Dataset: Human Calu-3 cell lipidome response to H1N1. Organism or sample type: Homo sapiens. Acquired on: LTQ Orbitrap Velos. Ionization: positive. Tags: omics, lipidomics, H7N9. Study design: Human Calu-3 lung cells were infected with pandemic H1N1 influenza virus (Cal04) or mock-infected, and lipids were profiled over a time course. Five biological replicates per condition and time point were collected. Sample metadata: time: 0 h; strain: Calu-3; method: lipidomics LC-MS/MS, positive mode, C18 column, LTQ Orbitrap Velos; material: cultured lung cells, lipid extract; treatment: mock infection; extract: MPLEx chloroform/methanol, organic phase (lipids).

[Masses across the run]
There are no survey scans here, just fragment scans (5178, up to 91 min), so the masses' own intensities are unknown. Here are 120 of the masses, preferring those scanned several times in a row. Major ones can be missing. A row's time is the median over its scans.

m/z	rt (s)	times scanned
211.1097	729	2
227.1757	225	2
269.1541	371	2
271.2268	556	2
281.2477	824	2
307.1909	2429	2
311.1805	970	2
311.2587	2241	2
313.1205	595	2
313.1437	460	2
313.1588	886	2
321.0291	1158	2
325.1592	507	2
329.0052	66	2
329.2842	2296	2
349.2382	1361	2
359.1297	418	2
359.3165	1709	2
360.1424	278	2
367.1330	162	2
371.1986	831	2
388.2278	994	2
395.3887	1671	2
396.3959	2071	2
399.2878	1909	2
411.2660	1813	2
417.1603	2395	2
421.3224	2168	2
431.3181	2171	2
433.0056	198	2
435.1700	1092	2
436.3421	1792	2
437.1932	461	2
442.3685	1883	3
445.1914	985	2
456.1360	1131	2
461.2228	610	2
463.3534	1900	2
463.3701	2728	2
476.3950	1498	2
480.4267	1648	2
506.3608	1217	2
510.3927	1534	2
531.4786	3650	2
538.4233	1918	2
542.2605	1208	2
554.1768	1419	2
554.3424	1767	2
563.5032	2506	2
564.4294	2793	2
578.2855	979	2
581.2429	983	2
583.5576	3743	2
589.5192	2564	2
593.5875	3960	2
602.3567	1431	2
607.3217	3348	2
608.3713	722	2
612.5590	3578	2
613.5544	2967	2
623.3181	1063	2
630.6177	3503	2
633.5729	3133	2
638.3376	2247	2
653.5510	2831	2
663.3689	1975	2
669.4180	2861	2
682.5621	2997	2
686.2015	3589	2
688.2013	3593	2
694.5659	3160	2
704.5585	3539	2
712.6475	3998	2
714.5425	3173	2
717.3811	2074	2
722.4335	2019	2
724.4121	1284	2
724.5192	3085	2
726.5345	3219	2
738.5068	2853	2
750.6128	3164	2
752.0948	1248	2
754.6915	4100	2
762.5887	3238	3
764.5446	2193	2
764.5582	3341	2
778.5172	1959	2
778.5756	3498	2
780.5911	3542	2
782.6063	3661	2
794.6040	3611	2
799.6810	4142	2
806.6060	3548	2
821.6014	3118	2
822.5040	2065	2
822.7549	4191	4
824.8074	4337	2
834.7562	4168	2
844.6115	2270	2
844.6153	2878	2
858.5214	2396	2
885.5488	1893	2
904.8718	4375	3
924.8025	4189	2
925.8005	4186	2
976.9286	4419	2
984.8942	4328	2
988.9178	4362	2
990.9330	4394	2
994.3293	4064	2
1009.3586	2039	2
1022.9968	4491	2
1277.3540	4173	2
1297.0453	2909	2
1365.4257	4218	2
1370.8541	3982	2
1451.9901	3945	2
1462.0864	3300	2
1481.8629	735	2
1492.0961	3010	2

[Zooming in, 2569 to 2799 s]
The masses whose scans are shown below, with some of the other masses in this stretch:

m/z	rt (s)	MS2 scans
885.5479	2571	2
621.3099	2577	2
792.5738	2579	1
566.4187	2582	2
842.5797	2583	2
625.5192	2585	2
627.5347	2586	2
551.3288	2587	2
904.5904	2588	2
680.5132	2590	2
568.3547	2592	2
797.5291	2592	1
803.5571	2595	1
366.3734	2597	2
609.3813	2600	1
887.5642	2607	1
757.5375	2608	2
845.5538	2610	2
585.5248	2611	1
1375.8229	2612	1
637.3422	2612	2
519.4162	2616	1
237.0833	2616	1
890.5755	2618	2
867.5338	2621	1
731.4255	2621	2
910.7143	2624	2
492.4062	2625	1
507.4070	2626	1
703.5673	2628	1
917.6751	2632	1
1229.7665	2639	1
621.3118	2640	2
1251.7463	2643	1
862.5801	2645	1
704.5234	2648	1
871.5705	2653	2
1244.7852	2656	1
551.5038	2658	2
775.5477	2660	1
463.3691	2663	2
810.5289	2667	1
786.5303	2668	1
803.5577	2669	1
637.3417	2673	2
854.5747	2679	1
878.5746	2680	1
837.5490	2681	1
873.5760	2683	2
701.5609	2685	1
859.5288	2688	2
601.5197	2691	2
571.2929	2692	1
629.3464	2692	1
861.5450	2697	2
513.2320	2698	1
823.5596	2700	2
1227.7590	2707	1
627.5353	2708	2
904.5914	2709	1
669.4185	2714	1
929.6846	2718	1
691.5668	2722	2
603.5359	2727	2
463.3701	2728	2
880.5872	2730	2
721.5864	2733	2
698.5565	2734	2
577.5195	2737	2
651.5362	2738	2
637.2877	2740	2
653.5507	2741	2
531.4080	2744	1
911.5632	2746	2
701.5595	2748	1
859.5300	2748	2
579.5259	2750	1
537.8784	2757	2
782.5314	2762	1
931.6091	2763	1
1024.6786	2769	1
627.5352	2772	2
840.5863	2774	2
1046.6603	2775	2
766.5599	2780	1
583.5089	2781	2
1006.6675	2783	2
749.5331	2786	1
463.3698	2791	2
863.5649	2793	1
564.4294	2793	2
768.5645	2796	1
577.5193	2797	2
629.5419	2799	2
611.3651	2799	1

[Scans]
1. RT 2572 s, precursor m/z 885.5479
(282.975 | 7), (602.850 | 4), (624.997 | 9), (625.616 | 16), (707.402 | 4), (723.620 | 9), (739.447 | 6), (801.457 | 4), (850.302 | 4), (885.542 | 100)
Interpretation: Tentative composition C45H83NaO13P+. This scan alone may not settle the call.

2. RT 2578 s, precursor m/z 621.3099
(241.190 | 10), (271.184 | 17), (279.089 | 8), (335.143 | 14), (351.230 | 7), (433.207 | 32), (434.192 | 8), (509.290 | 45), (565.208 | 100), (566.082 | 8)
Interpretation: Ion formula C33H51O7P2+; adduct and structure open. This scan alone may not settle the call.

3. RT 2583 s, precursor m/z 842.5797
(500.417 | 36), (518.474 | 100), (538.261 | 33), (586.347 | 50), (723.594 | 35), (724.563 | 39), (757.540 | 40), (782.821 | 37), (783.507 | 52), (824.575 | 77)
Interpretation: Losses from the precursor: C3H9N to 783.507, C12H20O10 to 518.474. No formula scored well. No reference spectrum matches.

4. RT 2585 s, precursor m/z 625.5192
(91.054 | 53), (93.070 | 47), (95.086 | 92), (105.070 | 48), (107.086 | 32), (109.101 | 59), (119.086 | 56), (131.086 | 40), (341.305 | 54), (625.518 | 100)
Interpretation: Tentative composition C41H69O4+.
Peak assignments:
  91.054 C7H7+
  93.070 C7H9+
  95.086 C7H11+
  105.070 C8H9+
  107.086 C8H11+
  109.101 C8H13+
  119.086 C9H11+
  131.086 C10H11+
  341.305 C21H41O3+
  625.518 C41H69O4+ precursor

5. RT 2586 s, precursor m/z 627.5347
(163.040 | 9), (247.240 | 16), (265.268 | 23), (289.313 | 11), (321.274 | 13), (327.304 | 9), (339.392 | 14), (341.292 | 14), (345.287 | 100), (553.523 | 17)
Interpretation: Ion formula C41H71O4+; adduct and structure open. This scan alone may not settle the call.

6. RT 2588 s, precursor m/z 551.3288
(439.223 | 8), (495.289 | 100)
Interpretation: Ion formula C34H48O4P+; adduct and structure open. This scan alone may not settle the call. Some main peaks are unassigned, so the spectrum may be mixed.

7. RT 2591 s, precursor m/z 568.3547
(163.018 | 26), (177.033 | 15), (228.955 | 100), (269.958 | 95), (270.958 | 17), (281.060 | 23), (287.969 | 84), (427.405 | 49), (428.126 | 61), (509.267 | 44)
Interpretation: Tentative composition C34H51NO4P+. This ion alone may not settle the call. Some main peaks are unassigned, so the spectrum may be mixed.

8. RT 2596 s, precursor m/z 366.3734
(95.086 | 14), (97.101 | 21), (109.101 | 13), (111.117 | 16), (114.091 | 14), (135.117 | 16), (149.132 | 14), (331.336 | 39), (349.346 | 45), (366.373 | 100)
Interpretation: Likely formula C24H47NO ([M+H]+, ion C24H48NO+).
Peak assignments:
  95.086 C7H11+
  97.101 C7H13+
  109.101 C8H13+
  111.117 C8H15+
  114.091 C6H12NO+
  135.117 C10H15+
  149.132 C11H17+
  331.336 C24H43+
  349.346 C24H45O+
  366.373 C24H48NO+ precursor

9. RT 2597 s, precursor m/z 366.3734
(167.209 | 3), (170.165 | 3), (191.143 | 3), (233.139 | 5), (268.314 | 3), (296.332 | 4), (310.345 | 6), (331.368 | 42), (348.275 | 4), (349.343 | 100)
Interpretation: Ion formula C24H48NO+; adduct and structure open. This scan alone may not settle the call.

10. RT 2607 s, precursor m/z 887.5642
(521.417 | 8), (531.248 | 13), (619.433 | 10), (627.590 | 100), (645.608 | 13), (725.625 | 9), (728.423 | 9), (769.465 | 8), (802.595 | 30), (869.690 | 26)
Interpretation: Tentative composition C47H84O13P+. This ion alone may not settle the call.
Peak assignments:
  619.433 C33H64O8P+
  627.590 C39H79O5+
  769.465 C41H70O11P+

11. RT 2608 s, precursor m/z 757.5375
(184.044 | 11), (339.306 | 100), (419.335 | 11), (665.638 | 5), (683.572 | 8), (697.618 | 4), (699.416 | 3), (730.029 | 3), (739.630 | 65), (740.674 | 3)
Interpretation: Tentative composition C42H78O9P+. This scan alone may not settle the call.
Peak assignments:
  339.306 C25H39+

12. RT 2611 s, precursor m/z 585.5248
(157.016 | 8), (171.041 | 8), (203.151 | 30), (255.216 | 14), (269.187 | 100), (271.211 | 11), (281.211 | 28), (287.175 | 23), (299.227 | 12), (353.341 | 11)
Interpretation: Tentative composition C39H69O3+. This scan alone may not settle the call. Some main peaks are unassigned, so the spectrum may be mixed.

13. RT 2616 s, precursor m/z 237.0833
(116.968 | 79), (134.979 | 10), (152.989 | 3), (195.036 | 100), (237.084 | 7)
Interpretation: Likely inorganic or metal-containing ion.

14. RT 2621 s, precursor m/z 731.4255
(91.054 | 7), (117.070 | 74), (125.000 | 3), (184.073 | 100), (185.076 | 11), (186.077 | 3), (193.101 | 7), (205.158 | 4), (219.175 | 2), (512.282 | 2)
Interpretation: Fragments with one fitting formula: 117.070 C9H9+, 91.054 C7H7+. No formula scored well. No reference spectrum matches.

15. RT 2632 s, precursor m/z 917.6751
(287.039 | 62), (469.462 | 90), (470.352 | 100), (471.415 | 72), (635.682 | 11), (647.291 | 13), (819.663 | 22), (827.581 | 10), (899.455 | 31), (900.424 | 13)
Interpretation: Tentative composition C53H94N2O8P+.
Peak assignments:
  469.462 C30H61O3+
  471.415 C27H55N2O4+
  635.682 C42H87N2O+
  827.581 C49H82NO7P+•

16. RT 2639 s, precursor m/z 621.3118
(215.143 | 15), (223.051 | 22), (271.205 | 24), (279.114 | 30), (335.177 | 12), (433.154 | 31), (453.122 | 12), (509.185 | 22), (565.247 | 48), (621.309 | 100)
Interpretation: Tentative composition C33H51O7P2+.
Ranked candidates for C33H50O7P2 [M+H]+:
  CC(C)(C)c1ccc(OP2OCC3(CO2)COP(=O)(Oc2ccc(C(C)(C)C)cc2C(C)(C)C)OC3)c(C(C)(C)C)c1 0.11
  CC(C)(C)c1ccc(OP2(=O)OCC3(CO2)COP(=O)(c2ccc(C(C)(C)C)cc2C(C)(C)C)OC3)c(C(C)(C)C)c1 (in silico) 0.03
  not listed 0.86
Peak assignments:
  215.143 C15H19O+
  223.051 C11H12O3P+
  271.205 C19H27O+
  279.114 C15H20O3P+
  335.177 C19H28O3P+
  433.154 C19H31O7P2+
  453.122 C21H27O7P2+
  509.185 C25H35O7P2+
  565.247 C29H43O7P2+
  621.309 C33H51O7P2+ precursor

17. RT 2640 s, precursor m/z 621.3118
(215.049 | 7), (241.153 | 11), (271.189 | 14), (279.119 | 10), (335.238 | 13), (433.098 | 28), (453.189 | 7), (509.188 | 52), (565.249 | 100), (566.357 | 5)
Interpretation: Tentative composition C33H51O7P2+. This scan alone may not settle the call.
Peak assignments:
  271.189 C15H27O4+
  335.238 C24H31O+
  509.188 C25H35O7P2+
  565.249 C29H43O7P2+

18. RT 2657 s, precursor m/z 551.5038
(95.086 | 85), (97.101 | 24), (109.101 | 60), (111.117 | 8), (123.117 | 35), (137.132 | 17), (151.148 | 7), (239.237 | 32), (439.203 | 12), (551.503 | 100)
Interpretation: Ion formula C35H67O4+; adduct and structure open.
Peak assignments:
  95.086 C7H11+
  97.101 C7H13+
  109.101 C8H13+
  111.117 C8H15+
  123.117 C9H15+
  137.132 C10H17+
  151.148 C11H19+
  239.237 C16H31O+
  551.503 C35H67O4+ precursor

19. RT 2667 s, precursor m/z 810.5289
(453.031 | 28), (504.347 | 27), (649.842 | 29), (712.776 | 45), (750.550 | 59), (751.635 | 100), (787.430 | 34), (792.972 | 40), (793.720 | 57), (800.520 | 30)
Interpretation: Tentative composition C44H77NO10P+.

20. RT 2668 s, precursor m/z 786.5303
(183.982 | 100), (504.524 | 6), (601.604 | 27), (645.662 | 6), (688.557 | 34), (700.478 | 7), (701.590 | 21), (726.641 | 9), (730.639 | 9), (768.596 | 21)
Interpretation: Tentative composition C42H77NO10P+. This scan alone may not settle the call. Some main peaks are unassigned, so the spectrum may be mixed.

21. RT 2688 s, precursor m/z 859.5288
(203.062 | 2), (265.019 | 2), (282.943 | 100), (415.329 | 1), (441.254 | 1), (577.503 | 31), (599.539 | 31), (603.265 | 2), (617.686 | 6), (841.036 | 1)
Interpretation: Tentative composition C43H81NaO13P+. This scan alone may not settle the call. Some main peaks are unassigned, so the spectrum may be mixed.

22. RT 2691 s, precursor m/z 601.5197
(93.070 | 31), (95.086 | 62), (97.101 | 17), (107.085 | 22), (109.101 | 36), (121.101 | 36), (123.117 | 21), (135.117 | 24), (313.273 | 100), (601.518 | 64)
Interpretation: Likely formula C39H70O5 ([M+H-H2O]+, ion C39H69O4+).
Peak assignments:
  93.070 C7H9+
  95.086 C7H11+
  97.101 C7H13+
  107.085 C8H11+
  109.101 C8H13+
  121.101 C9H13+
  123.117 C9H15+
  135.117 C10H15+
  313.273 C19H37O3+
  601.518 C39H69O4+ precursor

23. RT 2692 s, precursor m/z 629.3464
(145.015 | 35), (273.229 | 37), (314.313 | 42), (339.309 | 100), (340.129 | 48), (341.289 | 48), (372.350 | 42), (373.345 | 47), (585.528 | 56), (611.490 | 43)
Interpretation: No formula scored well. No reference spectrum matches.

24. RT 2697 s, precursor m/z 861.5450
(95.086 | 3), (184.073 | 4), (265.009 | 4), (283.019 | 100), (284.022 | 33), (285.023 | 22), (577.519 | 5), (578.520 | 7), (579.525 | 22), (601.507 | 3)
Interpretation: A weak lead: PI 34:0, C43H83O13P, [M+Na]+.
Peak assignments:
  283.019 C6H13NaO9P+

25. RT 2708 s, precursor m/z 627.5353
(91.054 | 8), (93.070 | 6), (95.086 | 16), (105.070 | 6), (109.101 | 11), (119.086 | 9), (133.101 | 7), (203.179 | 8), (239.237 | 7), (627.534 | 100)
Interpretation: Likely formula C41H72O5 ([M+H-H2O]+, ion C41H71O4+). Class: Glycerolipids.
Peak assignments:
  91.054 C7H7+
  93.070 C7H9+
  95.086 C7H11+
  105.070 C8H9+
  109.101 C8H13+
  119.086 C9H11+
  133.101 C10H13+
  203.179 C15H23+
  239.237 C16H31O+
  627.534 C41H71O4+ precursor

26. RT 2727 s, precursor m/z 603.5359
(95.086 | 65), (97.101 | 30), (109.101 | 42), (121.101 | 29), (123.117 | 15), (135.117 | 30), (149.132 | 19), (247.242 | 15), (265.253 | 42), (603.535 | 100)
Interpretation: Likely formula C39H72O5 ([M+H-H2O]+, ion C39H71O4+).
Peak assignments:
  95.086 C7H11+
  97.101 C7H13+
  109.101 C8H13+
  121.101 C9H13+
  123.117 C9H15+
  135.117 C10H15+
  149.132 C11H17+
  247.242 C18H31+
  265.253 C18H33O+
  603.535 C39H71O4+ precursor

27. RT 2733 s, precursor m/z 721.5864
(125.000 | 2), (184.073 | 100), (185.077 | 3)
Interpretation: Likely formula C39H81N2O7P ([M+H]+, ion C39H82N2O7P+).
Peak assignments:
  184.073 C5H15NO4P+

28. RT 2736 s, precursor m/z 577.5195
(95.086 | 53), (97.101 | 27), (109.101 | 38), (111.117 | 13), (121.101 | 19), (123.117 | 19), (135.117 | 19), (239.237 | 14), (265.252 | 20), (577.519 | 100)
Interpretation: Ion formula C37H69O4+; adduct and structure open. Class: Glycerolipids.
Peak assignments:
  95.086 C7H11+
  97.101 C7H13+
  109.101 C8H13+
  111.117 C8H15+
  121.101 C9H13+
  123.117 C9H15+
  135.117 C10H15+
  239.237 C16H31O+
  265.252 C18H33O+
  577.519 C37H69O4+ precursor

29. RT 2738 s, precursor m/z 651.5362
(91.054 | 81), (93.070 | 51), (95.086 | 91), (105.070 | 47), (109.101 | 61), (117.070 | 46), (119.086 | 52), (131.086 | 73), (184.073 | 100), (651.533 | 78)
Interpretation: Precursor ion composition C43H71O4+; no structure assigned.
Peak assignments:
  91.054 C7H7+
  93.070 C7H9+
  95.086 C7H11+
  105.070 C8H9+
  109.101 C8H13+
  117.070 C9H9+
  119.086 C9H11+
  131.086 C10H11+
  651.533 C43H71O4+ precursor

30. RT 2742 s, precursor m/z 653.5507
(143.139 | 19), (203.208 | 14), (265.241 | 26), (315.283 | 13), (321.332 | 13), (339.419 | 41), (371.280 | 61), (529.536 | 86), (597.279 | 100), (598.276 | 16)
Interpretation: Ion formula C43H73O4+; adduct and structure open. This scan alone may not settle the call.

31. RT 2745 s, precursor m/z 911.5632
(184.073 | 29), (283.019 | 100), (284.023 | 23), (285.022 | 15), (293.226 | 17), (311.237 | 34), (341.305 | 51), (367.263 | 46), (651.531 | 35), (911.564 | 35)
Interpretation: Tentative composition C49H84O13P+. This scan alone may not settle the call.
Peak assignments:
  293.226 C22H29+
  311.237 C22H31O+
  341.305 C21H41O3+
  367.263 C25H35O2+
  651.531 C36H76O7P+
  911.564 C49H84O13P+ precursor

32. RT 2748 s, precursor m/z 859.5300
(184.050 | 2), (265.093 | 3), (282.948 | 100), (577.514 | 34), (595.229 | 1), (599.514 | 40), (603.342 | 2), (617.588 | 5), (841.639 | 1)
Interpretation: Tentative composition C43H81NaO13P+.
Peak assignments:
  282.948 C6H4O11P+
  617.588 C41H77O3+

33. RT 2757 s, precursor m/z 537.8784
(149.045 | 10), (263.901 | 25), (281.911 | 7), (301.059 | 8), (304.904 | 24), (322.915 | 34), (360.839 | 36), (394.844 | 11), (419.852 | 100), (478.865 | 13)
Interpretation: Likely inorganic or metal-containing ion.

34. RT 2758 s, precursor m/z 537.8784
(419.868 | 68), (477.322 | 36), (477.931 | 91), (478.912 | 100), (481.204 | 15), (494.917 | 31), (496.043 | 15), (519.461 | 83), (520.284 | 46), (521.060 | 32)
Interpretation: Likely inorganic or metal-containing ion. This scan alone may not settle the call.

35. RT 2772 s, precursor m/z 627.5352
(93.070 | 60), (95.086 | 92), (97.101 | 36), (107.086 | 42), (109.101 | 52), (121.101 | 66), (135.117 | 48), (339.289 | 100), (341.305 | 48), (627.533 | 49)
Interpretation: Likely formula C41H72O5 ([M+H-H2O]+, ion C41H71O4+).
Peak assignments:
  93.070 C7H9+
  95.086 C7H11+
  97.101 C7H13+
  107.086 C8H11+
  109.101 C8H13+
  121.101 C9H13+
  135.117 C10H15+
  339.289 C21H39O3+
  341.305 C21H41O3+
  627.533 C41H71O4+ precursor

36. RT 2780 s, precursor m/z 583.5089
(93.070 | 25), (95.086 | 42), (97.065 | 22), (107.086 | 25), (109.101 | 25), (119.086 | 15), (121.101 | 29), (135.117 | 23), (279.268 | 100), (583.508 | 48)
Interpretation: Tentative composition C39H67O3+.
Peak assignments:
  93.070 C7H9+
  95.086 C7H11+
  97.065 C6H9O+
  107.086 C8H11+
  109.101 C8H13+
  119.086 C9H11+
  121.101 C9H13+
  135.117 C10H15+
  279.268 C19H35O+
  583.508 C39H67O3+ precursor

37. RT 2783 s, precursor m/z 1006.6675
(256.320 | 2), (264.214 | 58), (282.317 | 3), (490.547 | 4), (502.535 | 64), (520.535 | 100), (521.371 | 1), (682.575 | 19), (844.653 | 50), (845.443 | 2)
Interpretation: Tentative composition C52H96NO17+. This scan alone may not settle the call. Some main peaks are unassigned, so the spectrum may be mixed.

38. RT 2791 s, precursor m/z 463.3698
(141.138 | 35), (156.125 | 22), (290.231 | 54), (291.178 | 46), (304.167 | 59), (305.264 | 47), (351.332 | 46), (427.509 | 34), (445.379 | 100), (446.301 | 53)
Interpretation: Fragments with one fitting formula: 156.125 C6H14N5+. No formula scored well. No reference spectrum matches.

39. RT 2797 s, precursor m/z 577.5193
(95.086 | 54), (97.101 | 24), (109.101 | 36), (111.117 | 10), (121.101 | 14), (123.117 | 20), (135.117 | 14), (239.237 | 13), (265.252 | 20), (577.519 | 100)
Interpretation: Ion formula C37H69O4+; adduct and structure open.
Peak assignments:
  95.086 C7H11+
  97.101 C7H13+
  109.101 C8H13+
  111.117 C8H15+
  121.101 C9H13+
  123.117 C9H15+
  135.117 C10H15+
  239.237 C16H31O+
  265.252 C18H33O+
  577.519 C37H69O4+ precursor

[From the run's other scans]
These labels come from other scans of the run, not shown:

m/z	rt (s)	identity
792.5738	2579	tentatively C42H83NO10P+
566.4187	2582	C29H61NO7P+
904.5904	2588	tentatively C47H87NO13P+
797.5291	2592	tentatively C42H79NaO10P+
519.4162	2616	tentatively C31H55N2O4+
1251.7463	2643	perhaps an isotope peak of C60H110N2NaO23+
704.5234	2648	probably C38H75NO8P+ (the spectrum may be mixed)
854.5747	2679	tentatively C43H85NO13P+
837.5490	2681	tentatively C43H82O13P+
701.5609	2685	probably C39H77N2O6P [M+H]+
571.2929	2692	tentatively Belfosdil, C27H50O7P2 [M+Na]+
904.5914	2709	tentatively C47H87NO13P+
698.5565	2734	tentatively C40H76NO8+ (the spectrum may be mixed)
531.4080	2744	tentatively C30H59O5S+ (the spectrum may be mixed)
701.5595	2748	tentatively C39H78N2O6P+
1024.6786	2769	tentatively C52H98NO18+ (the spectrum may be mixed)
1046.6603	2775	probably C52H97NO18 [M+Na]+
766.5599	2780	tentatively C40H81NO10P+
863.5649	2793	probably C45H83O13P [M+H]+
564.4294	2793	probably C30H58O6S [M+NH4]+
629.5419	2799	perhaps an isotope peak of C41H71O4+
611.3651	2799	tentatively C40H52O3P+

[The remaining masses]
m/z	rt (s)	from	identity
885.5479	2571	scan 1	tentatively C45H83NaO13P+
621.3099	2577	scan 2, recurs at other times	probably C33H51O7P2+ (perhaps background, or a peak's tail)
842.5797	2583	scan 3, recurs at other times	unlabelled (perhaps background, or a peak's tail)
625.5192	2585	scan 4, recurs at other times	tentatively C41H69O4+ (perhaps background, or a peak's tail)
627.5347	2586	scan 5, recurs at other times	probably C41H71O4+ (perhaps background, or a peak's tail)
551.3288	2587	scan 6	probably C34H48O4P+ (the spectrum may be mixed)
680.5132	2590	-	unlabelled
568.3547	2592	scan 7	tentatively C34H51NO4P+ (the spectrum may be mixed)
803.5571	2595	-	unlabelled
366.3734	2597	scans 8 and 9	probably C24H47NO [M+H]+
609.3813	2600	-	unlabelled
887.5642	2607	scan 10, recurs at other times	tentatively C47H84O13P+ (perhaps background, or a peak's tail)
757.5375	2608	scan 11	tentatively C42H78O9P+
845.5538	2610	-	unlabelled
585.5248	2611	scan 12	tentatively C39H69O3+ (the spectrum may be mixed)
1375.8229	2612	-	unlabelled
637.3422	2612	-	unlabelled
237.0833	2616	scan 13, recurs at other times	probably an inorganic or metal-containing ion (perhaps background, or a peak's tail)
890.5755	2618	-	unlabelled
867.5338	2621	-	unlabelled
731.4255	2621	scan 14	unlabelled
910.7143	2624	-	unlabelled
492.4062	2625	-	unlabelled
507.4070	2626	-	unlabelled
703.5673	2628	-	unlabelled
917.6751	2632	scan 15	tentatively C53H94N2O8P+
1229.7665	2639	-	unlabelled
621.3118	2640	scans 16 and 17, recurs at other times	tentatively C33H51O7P2+ (perhaps background, or a peak's tail)
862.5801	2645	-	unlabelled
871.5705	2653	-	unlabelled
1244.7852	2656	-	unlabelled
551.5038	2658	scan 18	C35H67O4+
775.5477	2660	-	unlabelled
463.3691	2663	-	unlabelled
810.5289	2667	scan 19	tentatively C44H77NO10P+
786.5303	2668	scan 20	tentatively C42H77NO10P+ (the spectrum may be mixed)
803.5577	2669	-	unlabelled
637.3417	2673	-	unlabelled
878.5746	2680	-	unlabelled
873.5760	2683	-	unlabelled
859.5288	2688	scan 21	tentatively C43H81NaO13P+ (the spectrum may be mixed)
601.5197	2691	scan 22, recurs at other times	probably C39H70O5 [M+H-H2O]+ (perhaps background, or a peak's tail)
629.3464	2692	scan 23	unlabelled
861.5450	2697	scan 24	tentatively PI 34:0, C43H83O13P [M+Na]+
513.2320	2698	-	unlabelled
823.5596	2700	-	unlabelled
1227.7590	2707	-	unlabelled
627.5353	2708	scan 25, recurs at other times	probably C41H72O5 [M+H-H2O]+ (perhaps background, or a peak's tail)
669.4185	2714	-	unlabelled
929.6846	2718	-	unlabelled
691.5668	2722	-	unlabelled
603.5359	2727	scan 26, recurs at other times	probably C39H72O5 [M+H-H2O]+ (perhaps background, or a peak's tail)
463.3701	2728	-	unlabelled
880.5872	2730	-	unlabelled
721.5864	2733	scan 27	probably C39H81N2O7P [M+H]+
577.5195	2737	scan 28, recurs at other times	C37H69O4+ (perhaps background, or a peak's tail)
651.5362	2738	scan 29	C43H71O4+
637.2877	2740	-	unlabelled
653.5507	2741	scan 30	probably C43H73O4+
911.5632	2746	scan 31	tentatively C49H84O13P+
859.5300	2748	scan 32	tentatively C43H81NaO13P+
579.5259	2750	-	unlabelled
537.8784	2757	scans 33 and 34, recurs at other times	probably an inorganic or metal-containing ion (perhaps background, or a peak's tail)
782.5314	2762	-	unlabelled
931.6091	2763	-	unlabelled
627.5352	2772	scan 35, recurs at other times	probably C41H72O5 [M+H-H2O]+ (perhaps background, or a peak's tail)
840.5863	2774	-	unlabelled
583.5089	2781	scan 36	tentatively C39H67O3+
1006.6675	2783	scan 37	tentatively C52H96NO17+ (the spectrum may be mixed)
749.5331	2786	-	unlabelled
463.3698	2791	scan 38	unlabelled
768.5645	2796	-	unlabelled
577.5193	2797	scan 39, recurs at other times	C37H69O4+ (perhaps background, or a peak's tail)